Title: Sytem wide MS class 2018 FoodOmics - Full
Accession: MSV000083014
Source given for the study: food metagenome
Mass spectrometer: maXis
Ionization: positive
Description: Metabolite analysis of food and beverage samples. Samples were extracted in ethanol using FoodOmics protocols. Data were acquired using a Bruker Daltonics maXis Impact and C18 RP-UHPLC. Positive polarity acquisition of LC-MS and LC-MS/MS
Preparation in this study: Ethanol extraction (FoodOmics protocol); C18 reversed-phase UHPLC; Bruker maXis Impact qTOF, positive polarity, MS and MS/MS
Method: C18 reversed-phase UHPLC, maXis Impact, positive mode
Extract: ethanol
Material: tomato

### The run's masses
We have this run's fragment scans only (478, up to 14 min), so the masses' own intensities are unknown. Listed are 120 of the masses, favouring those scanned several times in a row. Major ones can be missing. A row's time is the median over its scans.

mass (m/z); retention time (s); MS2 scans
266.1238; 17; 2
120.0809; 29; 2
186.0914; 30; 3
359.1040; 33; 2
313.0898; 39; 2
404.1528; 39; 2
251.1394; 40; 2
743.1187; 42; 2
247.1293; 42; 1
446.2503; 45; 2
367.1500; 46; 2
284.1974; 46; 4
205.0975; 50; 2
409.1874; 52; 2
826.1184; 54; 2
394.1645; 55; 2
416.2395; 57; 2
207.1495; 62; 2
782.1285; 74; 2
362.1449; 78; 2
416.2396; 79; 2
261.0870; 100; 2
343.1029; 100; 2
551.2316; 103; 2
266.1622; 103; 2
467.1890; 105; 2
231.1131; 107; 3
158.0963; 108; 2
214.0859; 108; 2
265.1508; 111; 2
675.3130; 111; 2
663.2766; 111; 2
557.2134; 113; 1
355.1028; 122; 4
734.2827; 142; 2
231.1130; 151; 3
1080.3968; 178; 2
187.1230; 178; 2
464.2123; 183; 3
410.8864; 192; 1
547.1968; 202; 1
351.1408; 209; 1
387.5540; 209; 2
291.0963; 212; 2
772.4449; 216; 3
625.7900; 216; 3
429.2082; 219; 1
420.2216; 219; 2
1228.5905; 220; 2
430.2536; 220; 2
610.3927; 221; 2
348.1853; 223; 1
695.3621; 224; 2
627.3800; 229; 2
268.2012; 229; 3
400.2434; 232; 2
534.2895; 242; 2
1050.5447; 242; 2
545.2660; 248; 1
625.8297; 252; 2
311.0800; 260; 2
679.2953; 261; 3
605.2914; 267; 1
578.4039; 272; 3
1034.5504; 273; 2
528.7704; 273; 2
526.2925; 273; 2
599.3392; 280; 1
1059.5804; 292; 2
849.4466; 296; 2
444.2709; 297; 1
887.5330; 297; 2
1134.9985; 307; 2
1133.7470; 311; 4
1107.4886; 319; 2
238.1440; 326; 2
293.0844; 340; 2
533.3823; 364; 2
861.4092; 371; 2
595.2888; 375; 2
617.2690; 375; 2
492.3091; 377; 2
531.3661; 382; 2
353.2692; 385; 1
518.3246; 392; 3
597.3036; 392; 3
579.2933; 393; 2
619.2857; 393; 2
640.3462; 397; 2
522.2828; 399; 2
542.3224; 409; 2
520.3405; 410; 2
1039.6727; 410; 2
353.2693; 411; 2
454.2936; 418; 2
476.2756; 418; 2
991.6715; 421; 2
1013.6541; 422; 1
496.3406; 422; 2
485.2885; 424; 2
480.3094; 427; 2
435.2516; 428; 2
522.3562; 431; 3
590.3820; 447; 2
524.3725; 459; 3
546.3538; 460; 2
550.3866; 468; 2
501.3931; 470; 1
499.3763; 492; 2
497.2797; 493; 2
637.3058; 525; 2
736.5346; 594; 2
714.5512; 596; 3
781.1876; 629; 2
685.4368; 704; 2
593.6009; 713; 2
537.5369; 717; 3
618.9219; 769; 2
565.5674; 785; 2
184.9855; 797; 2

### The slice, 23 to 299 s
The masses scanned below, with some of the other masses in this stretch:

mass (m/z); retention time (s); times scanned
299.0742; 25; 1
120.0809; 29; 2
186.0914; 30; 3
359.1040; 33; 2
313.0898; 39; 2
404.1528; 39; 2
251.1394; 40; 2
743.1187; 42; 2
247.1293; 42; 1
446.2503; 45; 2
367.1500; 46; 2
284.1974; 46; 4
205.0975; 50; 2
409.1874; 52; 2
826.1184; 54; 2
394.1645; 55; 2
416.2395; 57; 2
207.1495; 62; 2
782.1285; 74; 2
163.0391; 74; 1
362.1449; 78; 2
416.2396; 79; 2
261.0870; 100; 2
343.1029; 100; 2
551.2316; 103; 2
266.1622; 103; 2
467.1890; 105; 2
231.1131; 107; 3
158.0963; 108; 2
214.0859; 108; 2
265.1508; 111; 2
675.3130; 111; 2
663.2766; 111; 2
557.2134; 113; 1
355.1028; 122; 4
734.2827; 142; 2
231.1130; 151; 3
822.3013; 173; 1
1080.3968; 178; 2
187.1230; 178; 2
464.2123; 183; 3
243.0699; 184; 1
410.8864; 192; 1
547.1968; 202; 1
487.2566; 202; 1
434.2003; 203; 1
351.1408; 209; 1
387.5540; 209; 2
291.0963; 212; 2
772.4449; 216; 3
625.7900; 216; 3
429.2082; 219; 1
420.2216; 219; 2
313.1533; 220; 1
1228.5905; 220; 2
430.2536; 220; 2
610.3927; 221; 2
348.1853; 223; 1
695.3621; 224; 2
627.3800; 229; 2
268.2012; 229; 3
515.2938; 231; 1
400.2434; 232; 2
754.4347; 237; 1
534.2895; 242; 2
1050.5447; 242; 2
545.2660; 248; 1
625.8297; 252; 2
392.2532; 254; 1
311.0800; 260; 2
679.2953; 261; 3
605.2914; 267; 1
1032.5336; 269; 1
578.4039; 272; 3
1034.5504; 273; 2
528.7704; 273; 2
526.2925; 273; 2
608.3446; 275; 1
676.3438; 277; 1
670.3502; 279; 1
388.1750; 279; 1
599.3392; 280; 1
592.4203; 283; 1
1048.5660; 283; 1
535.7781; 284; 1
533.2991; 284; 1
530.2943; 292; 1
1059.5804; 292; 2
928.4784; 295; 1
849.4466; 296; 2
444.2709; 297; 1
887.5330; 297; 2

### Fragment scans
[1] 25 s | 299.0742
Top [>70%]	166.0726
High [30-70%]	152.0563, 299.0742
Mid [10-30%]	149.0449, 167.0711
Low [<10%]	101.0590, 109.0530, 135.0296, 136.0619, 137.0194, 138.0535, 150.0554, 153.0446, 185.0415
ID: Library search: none. No formula scored well. By mass alone: 166.0726 C6H8N5O+, 149.0449 C5H9O5+, 136.0619 C5H6N5+.

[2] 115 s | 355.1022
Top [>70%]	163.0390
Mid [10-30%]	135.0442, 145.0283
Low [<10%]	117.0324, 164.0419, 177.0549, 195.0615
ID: Neutral formula C16H18O9 ([M+H]+); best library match Chlorogenic Acid, SMILES O=C(C=Cc1ccc(O)c(O)c1)OC1CC(O)(C(=O)O)CC(O)C1O. Could also be Cryptochlorogenic acid (O=C(C=Cc1ccc(O)c(O)c1)OC1C(O)CC(O)(C(=O)O)CC1O). Class: Organic oxygen compounds / Organooxygen compounds.
Peak assignments: 135.0442 C8H7O2+; 145.0283 C9H5O2+; 163.0390 C9H7O3+

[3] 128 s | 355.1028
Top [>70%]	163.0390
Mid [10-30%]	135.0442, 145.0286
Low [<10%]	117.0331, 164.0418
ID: Chlorogenic Acid, C16H18O9, [M+H]+, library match (level 2). SMILES c1(O)cc(C=CC(=O)OC2CC(O)(C(=O)O)CC(O)C2O)ccc1O The isomer Cryptochlorogenic acid (O=C(C=Cc1ccc(O)c(O)c1)OC1C(O)CC(O)(C(=O)O)CC1O) fits about as well. Belongs to Organic oxygen compounds > Organooxygen compounds.
Peak assignments: 117.0331 C8H5O+; 135.0442 C8H7O2+; 145.0286 C9H5O2+; 163.0390 C9H7O3+

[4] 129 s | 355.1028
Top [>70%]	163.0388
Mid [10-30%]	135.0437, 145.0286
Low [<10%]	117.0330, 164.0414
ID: Putatively Chlorogenic Acid (C16H18O9, [M+H]+): O=C(C=Cc1ccc(O)c(O)c1)OC1CC(O)(C(=O)O)CC(O)C1O The spectrum does not separate it from Cryptochlorogenic acid (O=C(C=Cc1ccc(O)c(O)c1)OC1C(O)CC(O)(C(=O)O)CC1O). (Organic oxygen compounds / Organooxygen compounds).
Peak assignments: 117.0330 C8H5O+; 135.0437 C8H7O2+; 145.0286 C9H5O2+; 163.0388 C9H7O3+

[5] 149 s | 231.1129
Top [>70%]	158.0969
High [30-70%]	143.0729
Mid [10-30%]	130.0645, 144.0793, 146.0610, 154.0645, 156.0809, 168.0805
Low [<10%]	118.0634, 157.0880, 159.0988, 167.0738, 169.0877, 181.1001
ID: Level 2: Tetrahydroharman-3-carboxylic acid | C13H14N2O2 | [M+H]+ | CC1NC(C(=O)O)Cc2c1[nH]c1ccccc21. Compound class: Alkaloids and derivatives / Harmala alkaloids.
Peak assignments: 130.0645 C9H8N+ indolylmethyl (quinolinium); 143.0729 C10H9N+•; 146.0610 C9H8NO+ (C4H7NO lost); 154.0645 C11H8N+ (C2H7NO2 lost); 156.0809 C11H10N+ (C2H5NO2 lost); 158.0969 C11H12N+ (C2H3NO2 lost); 168.0805 C12H10N+ (CH5NO2 lost)

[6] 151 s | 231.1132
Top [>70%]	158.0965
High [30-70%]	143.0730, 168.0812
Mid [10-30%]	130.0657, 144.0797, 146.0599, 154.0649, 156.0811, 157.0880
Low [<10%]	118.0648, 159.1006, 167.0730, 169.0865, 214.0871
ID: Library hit: Tetrahydroharman-3-carboxylic acid; C13H14N2O2; [M+H]+; CC1NC(C(=O)O)Cc2c1[nH]c1ccccc21. Class: Harmala alkaloids.
Peak assignments: 118.0648 C8H8N+; 130.0657 C9H8N+ indolylmethyl (quinolinium); 143.0730 C10H9N+•; 146.0599 C9H8NO+ (C4H7NO lost); 154.0649 C11H8N+ (C2H7NO2 lost); 156.0811 C11H10N+ (C2H5NO2 lost); 157.0880 C11H11N+•; 158.0965 C11H12N+ (C2H3NO2 lost); 168.0812 C12H10N+ (CH5NO2 lost); 214.0871 C13H12NO2+ (NH3 lost)

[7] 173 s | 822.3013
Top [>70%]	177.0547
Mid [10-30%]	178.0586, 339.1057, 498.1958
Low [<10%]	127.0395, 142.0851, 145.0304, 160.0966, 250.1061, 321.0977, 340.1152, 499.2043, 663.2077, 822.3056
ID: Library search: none. No formula scored well. Mass differences fit C12H20O10 to 498.1958. By mass alone: 160.0966 C7H14NO3+.

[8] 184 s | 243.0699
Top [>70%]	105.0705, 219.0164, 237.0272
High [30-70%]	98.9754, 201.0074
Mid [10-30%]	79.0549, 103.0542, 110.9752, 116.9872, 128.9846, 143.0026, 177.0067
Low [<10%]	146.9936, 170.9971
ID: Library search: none. No formula scored well. By mass alone: 105.0705 C8H9+, 103.0542 C8H7+, 79.0549 C6H7+.

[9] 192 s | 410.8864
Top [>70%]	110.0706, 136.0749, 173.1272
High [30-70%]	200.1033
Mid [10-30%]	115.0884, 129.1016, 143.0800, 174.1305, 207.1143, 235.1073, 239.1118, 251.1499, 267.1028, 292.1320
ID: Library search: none. No formula scored well.

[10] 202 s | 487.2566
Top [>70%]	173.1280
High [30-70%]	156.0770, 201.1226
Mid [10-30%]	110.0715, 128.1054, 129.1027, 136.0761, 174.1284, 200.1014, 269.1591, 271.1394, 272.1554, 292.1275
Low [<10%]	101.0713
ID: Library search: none. No formula scored well. By mass alone: 156.0770 C6H10N3O2+, 136.0761 C8H10NO+, 129.1027 C6H13N2O+, 110.0715 C5H8N3+, 101.0713 C4H9N2O+. Often a marker: 136.0761 (tyrosine immonium), 110.0715 (histidine immonium); isomers are possible.

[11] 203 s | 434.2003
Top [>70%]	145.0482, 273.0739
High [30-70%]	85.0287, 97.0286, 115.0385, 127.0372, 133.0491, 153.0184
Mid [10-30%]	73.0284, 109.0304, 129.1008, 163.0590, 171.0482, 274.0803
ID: The ion is C19H32NO10+.

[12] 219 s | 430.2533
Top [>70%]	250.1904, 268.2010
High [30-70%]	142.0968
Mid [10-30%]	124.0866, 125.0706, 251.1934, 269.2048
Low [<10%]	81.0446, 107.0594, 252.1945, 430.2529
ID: Likely formula C20H35N3O7 ([M+H]+, ion C20H36N3O7+).

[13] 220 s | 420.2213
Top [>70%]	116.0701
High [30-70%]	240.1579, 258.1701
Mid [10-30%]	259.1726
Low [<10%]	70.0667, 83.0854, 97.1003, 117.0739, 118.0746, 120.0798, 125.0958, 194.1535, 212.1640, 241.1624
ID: Likely formula C19H33NO9 ([M+H]+, ion C19H34NO9+). Likely class: Fatty Acyls.
Peak assignments: 97.1003 C7H13+; 116.0701 C5H10NO2+; 125.0958 C8H13O+; 212.1640 C12H22NO2+; 258.1701 C13H24NO4+

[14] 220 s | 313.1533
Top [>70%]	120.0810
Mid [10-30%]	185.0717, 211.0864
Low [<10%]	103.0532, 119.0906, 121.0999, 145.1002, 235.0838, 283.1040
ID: [M+H]+ of C18H20N2O3; probably Phe-Phe, NC(Cc1ccccc1)C(=O)NC(Cc1ccccc1)C(=O)O or a near isomer. Likely class: Carboxylic acids and derivatives.
Peak assignments: 120.0810 C8H10N+; 185.0717 C11H9N2O+; 211.0864 C13H11N2O+

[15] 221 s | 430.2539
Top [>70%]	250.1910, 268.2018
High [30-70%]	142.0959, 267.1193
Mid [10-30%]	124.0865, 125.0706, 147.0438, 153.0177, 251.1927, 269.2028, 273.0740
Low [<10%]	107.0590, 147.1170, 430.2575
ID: Likely formula C20H35N3O7 ([M+H]+, ion C20H36N3O7+). Likely class: Fatty Acyls.
Peak assignments: 124.0865 C6H10N3+; 125.0706 C6H9N2O+; 147.0438 C9H7O2+; 147.1170 C11H15+; 153.0177 C7H5O4+; 250.1910 C14H24N3O+; 267.1193 C9H19N2O7+; 268.2018 C14H26N3O2+; 430.2575 precursor
Candidates for C20H35N3O7 [M+H]+, with the chance of each: CCCCCCCC(=O)NC(COC1OC(CO)C(O)C(O)C1O)Cc1cnc[nH]1 (in silico): 0.22; not listed: 0.78

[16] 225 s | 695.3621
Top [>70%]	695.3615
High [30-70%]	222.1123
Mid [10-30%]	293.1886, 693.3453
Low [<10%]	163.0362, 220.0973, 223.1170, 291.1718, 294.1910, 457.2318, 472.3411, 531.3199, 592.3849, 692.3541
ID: Likely formula C37H50N4O9 ([M+H]+, ion C37H51N4O9+).
Peak assignments: 220.0973 C12H14NO3+; 222.1123 C12H16NO3+; 293.1886 C19H23N3+•; 695.3615 precursor
Candidates for C37H50N4O9 [M+H]+, with the chance of each: O=C(CCc1ccc(O)c(O)c1)NCCCNCCCCN(CCCNC(=O)CCc1ccc(O)c(O)c1)C(=O)CCc1ccc(O)c(O)c1 (in silico): 0.18; NCCCN(CCCCN(CCCNC(=O)CCc1ccc(O)c(O)c1)C(=O)CCc1ccc(O)c(O)c1)C(=O)CCc1ccc(O)c(O)c1: 0.17; NCCCNCCCCNCCC(C(=O)CCc1ccc(O)c(O)c1)N(C(=O)CCc1ccc(O)c(O)c1)C(=O)CCc1ccc(O)c(O)c1: 0.05; not listed: 0.60

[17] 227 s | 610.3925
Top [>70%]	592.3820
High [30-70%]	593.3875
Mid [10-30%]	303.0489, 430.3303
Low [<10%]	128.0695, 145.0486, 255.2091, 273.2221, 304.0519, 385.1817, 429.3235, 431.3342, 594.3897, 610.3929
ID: Likely formula C33H55NO9 ([M+H]+, ion C33H56NO9+).

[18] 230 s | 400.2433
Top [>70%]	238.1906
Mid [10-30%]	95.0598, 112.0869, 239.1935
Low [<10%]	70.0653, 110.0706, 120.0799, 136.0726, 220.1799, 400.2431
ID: Likely formula C19H33N3O6 ([M+H]+, ion C19H34N3O6+).
Peak assignments: 95.0598 C5H7N2+; 110.0706 C5H8N3+; 112.0869 C5H10N3+; 238.1906 C13H24N3O+; 400.2431 precursor
Candidates for C19H33N3O6 [M+H]+, with the chance of each: CCCCCCCC(=O)NCCc1cncn1C1OC(CO)C(O)C(O)C1O (in silico): 0.18; not listed: 0.82

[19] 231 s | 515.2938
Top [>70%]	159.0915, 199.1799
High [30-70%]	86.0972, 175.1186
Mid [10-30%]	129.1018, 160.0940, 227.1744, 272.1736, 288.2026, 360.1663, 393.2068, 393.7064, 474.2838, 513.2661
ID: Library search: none. No formula scored well. By mass alone: 159.0915 C10H11N2+. Often a marker: 159.0915 (tryptophan immonium); isomers are possible.

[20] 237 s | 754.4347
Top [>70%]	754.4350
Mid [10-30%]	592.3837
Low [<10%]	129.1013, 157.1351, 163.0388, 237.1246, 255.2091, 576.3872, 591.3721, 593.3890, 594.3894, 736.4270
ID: Tentatively the lipid Hex2Cer 25:3;O2 (C37H65NO13, [M+Na]+).
Peak assignments: 163.0388 C9H7O3+; 237.1246 C15H18NaO+; 576.3872 C31H55NNaO7+; 736.4270 C37H63NNaO12+ (H2O lost); 754.4350 precursor

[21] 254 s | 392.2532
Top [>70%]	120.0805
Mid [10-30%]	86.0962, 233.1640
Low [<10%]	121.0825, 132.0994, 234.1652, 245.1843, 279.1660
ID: [M+H]+ of C21H33N3O4; a weak lead is Phe-Leu-Ile, CCC(C)C(NC(=O)C(CC(C)C)NC(=O)C(N)Cc1ccccc1)C(=O)O or something close to it. Likely class: Polypeptides.
Peak assignments: 86.0962 C5H12N+; 120.0805 C8H10N+

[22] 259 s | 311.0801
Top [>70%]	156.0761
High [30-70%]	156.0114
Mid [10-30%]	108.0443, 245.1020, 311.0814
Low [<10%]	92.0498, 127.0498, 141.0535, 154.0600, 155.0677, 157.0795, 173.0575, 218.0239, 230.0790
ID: The ion is C12H15N4O4S+. Likely class: Benzene and substituted derivatives.
Peak assignments: 92.0498 C6H6N+; 108.0443 C6H6NO+; 156.0114 C6H6NO2S+; 156.0761 C6H10N3O2+; 218.0239 C6H8N3O4S+ (C6H7N lost); 311.0814 precursor

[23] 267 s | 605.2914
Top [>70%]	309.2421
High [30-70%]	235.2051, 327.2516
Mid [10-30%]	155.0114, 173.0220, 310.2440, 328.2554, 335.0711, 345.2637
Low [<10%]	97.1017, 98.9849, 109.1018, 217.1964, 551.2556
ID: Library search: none. No formula scored well. By mass alone: 109.1018 C8H13+, 97.1017 C7H13+.

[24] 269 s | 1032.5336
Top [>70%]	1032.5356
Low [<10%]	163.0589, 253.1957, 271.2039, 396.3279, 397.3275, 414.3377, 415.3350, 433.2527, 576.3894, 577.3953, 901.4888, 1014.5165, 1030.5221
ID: Likely formula C50H81NO21 ([M+H]+, ion C50H82NO21+). Likely class: Steroids and steroid derivatives.
Peak assignments: 253.1957 C19H25+; 396.3279 C27H42NO+; 414.3377 C27H44NO2+; 415.3350 C31H43+; 433.2527 C32H33O+; 576.3894 C33H54NO7+; 577.3953 C30H57O10+; 901.4888 C41H75NO20+•; 1032.5356 precursor
Candidates for C50H81NO21 [M+H]+, with the chance of each: Dehydrotomatine, CC1CCC2(NC1)OC1CC3C4CC=C5CC(OC6OC(CO)C(OC7OC(CO)C(O)C(OC8OCC(O)C(O)C8O)C7OC7OC(CO)C(O)C(O)C7O)C(O)C6O)CCC5(C)C4CCC3(C)C1C2C: 0.29; CC1CCC2(C)C(=NC1)OC1CC3C4CCC5CC(OC6OC(CO)C(OC7OC(CO)C(O)C(OC8OCC(O)C(O)C8O)C7OC7OC(CO)C(O)C(O)C7O)C(O)C6O)CCC5(C)C4CCC3(C)C12: 0.09; CC1CC(O)C2C(C)C3C(CC4C5CC=C6CC(OC7OC(CO)C(OC8OC(CO)C(O)C(OC9OCC(O)C(O)C9O)C8OC8OC(CO)C(O)C(O)C8O)C(O)C7O)CCC6(C)C5CCC43C)N2C1: 0.06; not listed: 0.56

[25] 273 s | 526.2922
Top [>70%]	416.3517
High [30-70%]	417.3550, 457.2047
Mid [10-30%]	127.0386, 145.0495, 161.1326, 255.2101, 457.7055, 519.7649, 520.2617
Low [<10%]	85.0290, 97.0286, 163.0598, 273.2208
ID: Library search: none. No formula scored well. By mass alone: 161.1326 C12H17+, 97.0286 C5H5O2+, 85.0290 C4H5O2+.

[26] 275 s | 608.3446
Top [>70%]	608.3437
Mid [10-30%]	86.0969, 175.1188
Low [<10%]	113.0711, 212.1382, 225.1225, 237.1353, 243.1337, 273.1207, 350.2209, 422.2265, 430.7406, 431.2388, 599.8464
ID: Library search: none. No formula scored well. By mass alone: 113.0711 C5H9N2O+, 86.0969 C5H12N+. Often a marker: 86.0969 (leucine or isoleucine immonium); isomers are possible.

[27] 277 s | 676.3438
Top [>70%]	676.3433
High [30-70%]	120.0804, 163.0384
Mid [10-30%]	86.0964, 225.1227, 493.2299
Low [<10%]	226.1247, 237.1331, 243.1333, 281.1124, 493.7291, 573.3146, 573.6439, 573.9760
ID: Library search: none. No formula scored well. By mass alone: 120.0804 C8H10N+, 86.0964 C5H12N+. Often a marker: 120.0804 (phenylalanine immonium), 86.0964 (leucine or isoleucine immonium); isomers are possible.

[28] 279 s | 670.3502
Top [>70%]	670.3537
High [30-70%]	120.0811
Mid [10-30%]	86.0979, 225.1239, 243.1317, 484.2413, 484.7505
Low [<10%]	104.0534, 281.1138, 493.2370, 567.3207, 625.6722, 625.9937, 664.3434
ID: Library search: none. No formula scored well. By mass alone: 120.0811 C8H10N+. Often a marker: 120.0811 (phenylalanine immonium); isomers are possible.

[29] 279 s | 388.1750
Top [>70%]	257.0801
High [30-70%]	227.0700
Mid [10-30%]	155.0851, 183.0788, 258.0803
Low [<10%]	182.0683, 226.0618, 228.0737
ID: Likely formula C21H22O6 ([M+NH4]+, ion C21H26NO6+).
Peak assignments: 155.0851 C12H11+; 227.0700 C14H11O3+; 257.0801 C15H13O4+

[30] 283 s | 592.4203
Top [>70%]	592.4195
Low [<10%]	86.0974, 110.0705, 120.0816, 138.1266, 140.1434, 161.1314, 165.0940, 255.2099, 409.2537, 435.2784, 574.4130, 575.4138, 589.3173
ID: Best ion formula, uncertain: C34H58NO7+. A better scan would help confirm this.

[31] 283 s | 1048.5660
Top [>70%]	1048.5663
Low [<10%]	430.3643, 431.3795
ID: Best ion formula, uncertain: C51H86NO21+. A better scan would help confirm this.

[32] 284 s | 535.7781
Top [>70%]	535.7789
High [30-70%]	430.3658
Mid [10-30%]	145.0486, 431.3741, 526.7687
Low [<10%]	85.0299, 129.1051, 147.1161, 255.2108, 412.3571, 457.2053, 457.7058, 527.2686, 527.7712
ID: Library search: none. No formula scored well.

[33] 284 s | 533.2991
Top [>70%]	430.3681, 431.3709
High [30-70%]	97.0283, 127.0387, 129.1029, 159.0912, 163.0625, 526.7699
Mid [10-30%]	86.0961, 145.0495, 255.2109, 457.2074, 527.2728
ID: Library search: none. No formula scored well. By mass alone: 159.0912 C10H11N2+, 129.1029 C6H13N2O+, 97.0283 C5H5O2+, 86.0961 C5H12N+. Often a marker: 159.0912 (tryptophan immonium), 86.0961 (leucine or isoleucine immonium); isomers are possible.

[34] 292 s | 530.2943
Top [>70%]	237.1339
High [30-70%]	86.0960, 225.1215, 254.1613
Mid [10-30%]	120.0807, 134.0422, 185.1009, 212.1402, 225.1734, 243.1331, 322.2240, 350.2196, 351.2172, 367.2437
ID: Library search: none. No formula scored well. By mass alone: 120.0807 C8H10N+, 86.0960 C5H12N+. Often a marker: 120.0807 (phenylalanine immonium), 86.0960 (leucine or isoleucine immonium); isomers are possible.

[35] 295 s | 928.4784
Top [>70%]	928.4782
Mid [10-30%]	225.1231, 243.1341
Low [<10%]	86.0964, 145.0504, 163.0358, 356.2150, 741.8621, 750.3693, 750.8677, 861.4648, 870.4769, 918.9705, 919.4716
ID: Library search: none. No formula scored well. By mass alone: 86.0964 C5H12N+. Often a marker: 86.0964 (leucine or isoleucine immonium); isomers are possible.

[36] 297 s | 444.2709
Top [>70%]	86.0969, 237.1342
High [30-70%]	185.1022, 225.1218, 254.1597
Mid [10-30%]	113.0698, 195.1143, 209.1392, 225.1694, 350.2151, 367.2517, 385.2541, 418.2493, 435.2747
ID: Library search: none. No formula scored well. By mass alone: 86.0969 C5H12N+. Often a marker: 86.0969 (leucine or isoleucine immonium); isomers are possible.

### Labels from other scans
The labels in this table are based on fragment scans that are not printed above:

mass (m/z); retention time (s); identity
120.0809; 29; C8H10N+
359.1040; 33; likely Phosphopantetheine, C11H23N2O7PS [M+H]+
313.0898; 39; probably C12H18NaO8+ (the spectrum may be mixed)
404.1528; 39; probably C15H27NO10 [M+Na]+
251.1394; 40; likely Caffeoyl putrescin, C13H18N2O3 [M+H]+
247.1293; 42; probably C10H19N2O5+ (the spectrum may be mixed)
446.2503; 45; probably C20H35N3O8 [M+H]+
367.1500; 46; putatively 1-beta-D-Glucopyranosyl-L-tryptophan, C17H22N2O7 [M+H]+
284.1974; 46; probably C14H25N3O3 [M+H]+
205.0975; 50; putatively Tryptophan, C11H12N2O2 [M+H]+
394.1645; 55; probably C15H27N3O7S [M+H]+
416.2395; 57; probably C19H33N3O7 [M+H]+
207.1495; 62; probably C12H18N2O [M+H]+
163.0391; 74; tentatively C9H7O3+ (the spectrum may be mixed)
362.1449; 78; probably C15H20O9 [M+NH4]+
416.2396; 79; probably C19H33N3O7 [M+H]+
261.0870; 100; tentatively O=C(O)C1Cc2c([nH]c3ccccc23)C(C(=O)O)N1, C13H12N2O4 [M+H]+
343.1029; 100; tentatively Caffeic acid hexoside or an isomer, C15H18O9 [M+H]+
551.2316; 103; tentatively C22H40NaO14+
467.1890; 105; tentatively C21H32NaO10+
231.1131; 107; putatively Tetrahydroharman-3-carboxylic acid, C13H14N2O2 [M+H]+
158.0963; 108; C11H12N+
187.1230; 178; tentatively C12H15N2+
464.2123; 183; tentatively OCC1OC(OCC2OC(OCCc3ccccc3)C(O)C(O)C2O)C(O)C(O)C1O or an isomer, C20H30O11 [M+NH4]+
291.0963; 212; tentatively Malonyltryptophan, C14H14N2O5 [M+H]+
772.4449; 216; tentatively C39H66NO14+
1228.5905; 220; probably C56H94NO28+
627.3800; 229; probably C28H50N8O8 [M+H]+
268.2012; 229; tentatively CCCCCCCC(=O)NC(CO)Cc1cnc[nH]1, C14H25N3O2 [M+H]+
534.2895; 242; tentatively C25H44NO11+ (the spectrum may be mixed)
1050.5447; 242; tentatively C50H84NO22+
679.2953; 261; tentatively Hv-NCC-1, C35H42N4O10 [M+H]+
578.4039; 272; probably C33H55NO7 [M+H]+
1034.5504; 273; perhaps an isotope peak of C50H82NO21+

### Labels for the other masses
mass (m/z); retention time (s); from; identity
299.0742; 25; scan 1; unknown
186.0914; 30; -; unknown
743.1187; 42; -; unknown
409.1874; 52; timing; probably [2M+H]+ of the molecule that gives 205.0975 (putatively Tryptophan)
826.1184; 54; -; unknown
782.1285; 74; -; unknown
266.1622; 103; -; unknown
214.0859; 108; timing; probably [M+H-NH3]+ of the molecule that gives 231.1131 (putatively Tetrahydroharman-3-carboxylic acid)
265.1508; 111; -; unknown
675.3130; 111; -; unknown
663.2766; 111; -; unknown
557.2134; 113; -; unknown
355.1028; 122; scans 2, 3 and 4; putatively Chlorogenic Acid or an isomer, C16H18O9 [M+H]+
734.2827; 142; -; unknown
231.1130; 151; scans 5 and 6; putatively Tetrahydroharman-3-carboxylic acid, C13H14N2O2 [M+H]+
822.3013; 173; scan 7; unknown
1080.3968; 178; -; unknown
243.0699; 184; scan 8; unknown
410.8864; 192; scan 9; unknown
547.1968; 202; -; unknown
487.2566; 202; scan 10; unknown
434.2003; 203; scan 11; probably C19H32NO10+
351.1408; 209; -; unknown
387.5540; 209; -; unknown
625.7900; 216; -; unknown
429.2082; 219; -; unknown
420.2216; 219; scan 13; probably C19H33NO9 [M+H]+
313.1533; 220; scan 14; likely Phe-Phe or an isomer, C18H20N2O3 [M+H]+
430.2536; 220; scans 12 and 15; probably C20H35N3O7 [M+H]+
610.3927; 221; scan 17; probably C33H55NO9 [M+H]+
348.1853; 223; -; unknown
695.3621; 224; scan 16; probably C37H50N4O9 [M+H]+
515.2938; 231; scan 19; unknown
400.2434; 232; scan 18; probably C19H33N3O6 [M+H]+
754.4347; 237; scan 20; tentatively Hex2Cer 25:3;O2, C37H65NO13 [M+Na]+
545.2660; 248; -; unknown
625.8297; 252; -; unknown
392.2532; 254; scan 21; tentatively Phe-Leu-Ile or an isomer, C21H33N3O4 [M+H]+
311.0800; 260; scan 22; C12H15N4O4S+
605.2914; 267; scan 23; unknown
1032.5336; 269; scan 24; probably C50H81NO21 [M+H]+
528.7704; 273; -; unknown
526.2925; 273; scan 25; unknown
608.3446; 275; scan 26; unknown
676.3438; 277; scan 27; unknown
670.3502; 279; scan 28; unknown
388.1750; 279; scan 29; probably C21H22O6 [M+NH4]+
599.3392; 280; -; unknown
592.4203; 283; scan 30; tentatively C34H58NO7+
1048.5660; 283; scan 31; tentatively C51H86NO21+
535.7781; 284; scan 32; unknown
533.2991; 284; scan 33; unknown
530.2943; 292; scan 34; unknown
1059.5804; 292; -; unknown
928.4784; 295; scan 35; unknown
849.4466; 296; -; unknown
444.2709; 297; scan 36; unknown
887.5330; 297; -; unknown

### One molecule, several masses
- At 50 s, 2 masses probably come from one molecule, putatively Tryptophan (C11H12N2O2): 205.0975 [M+H]+ and 409.1874 [2M+H]+.
- At 107 s, 2 masses probably come from one molecule, putatively Tetrahydroharman-3-carboxylic acid (C13H14N2O2): 231.1131 [M+H]+ and 214.0859 [M+H-NH3]+.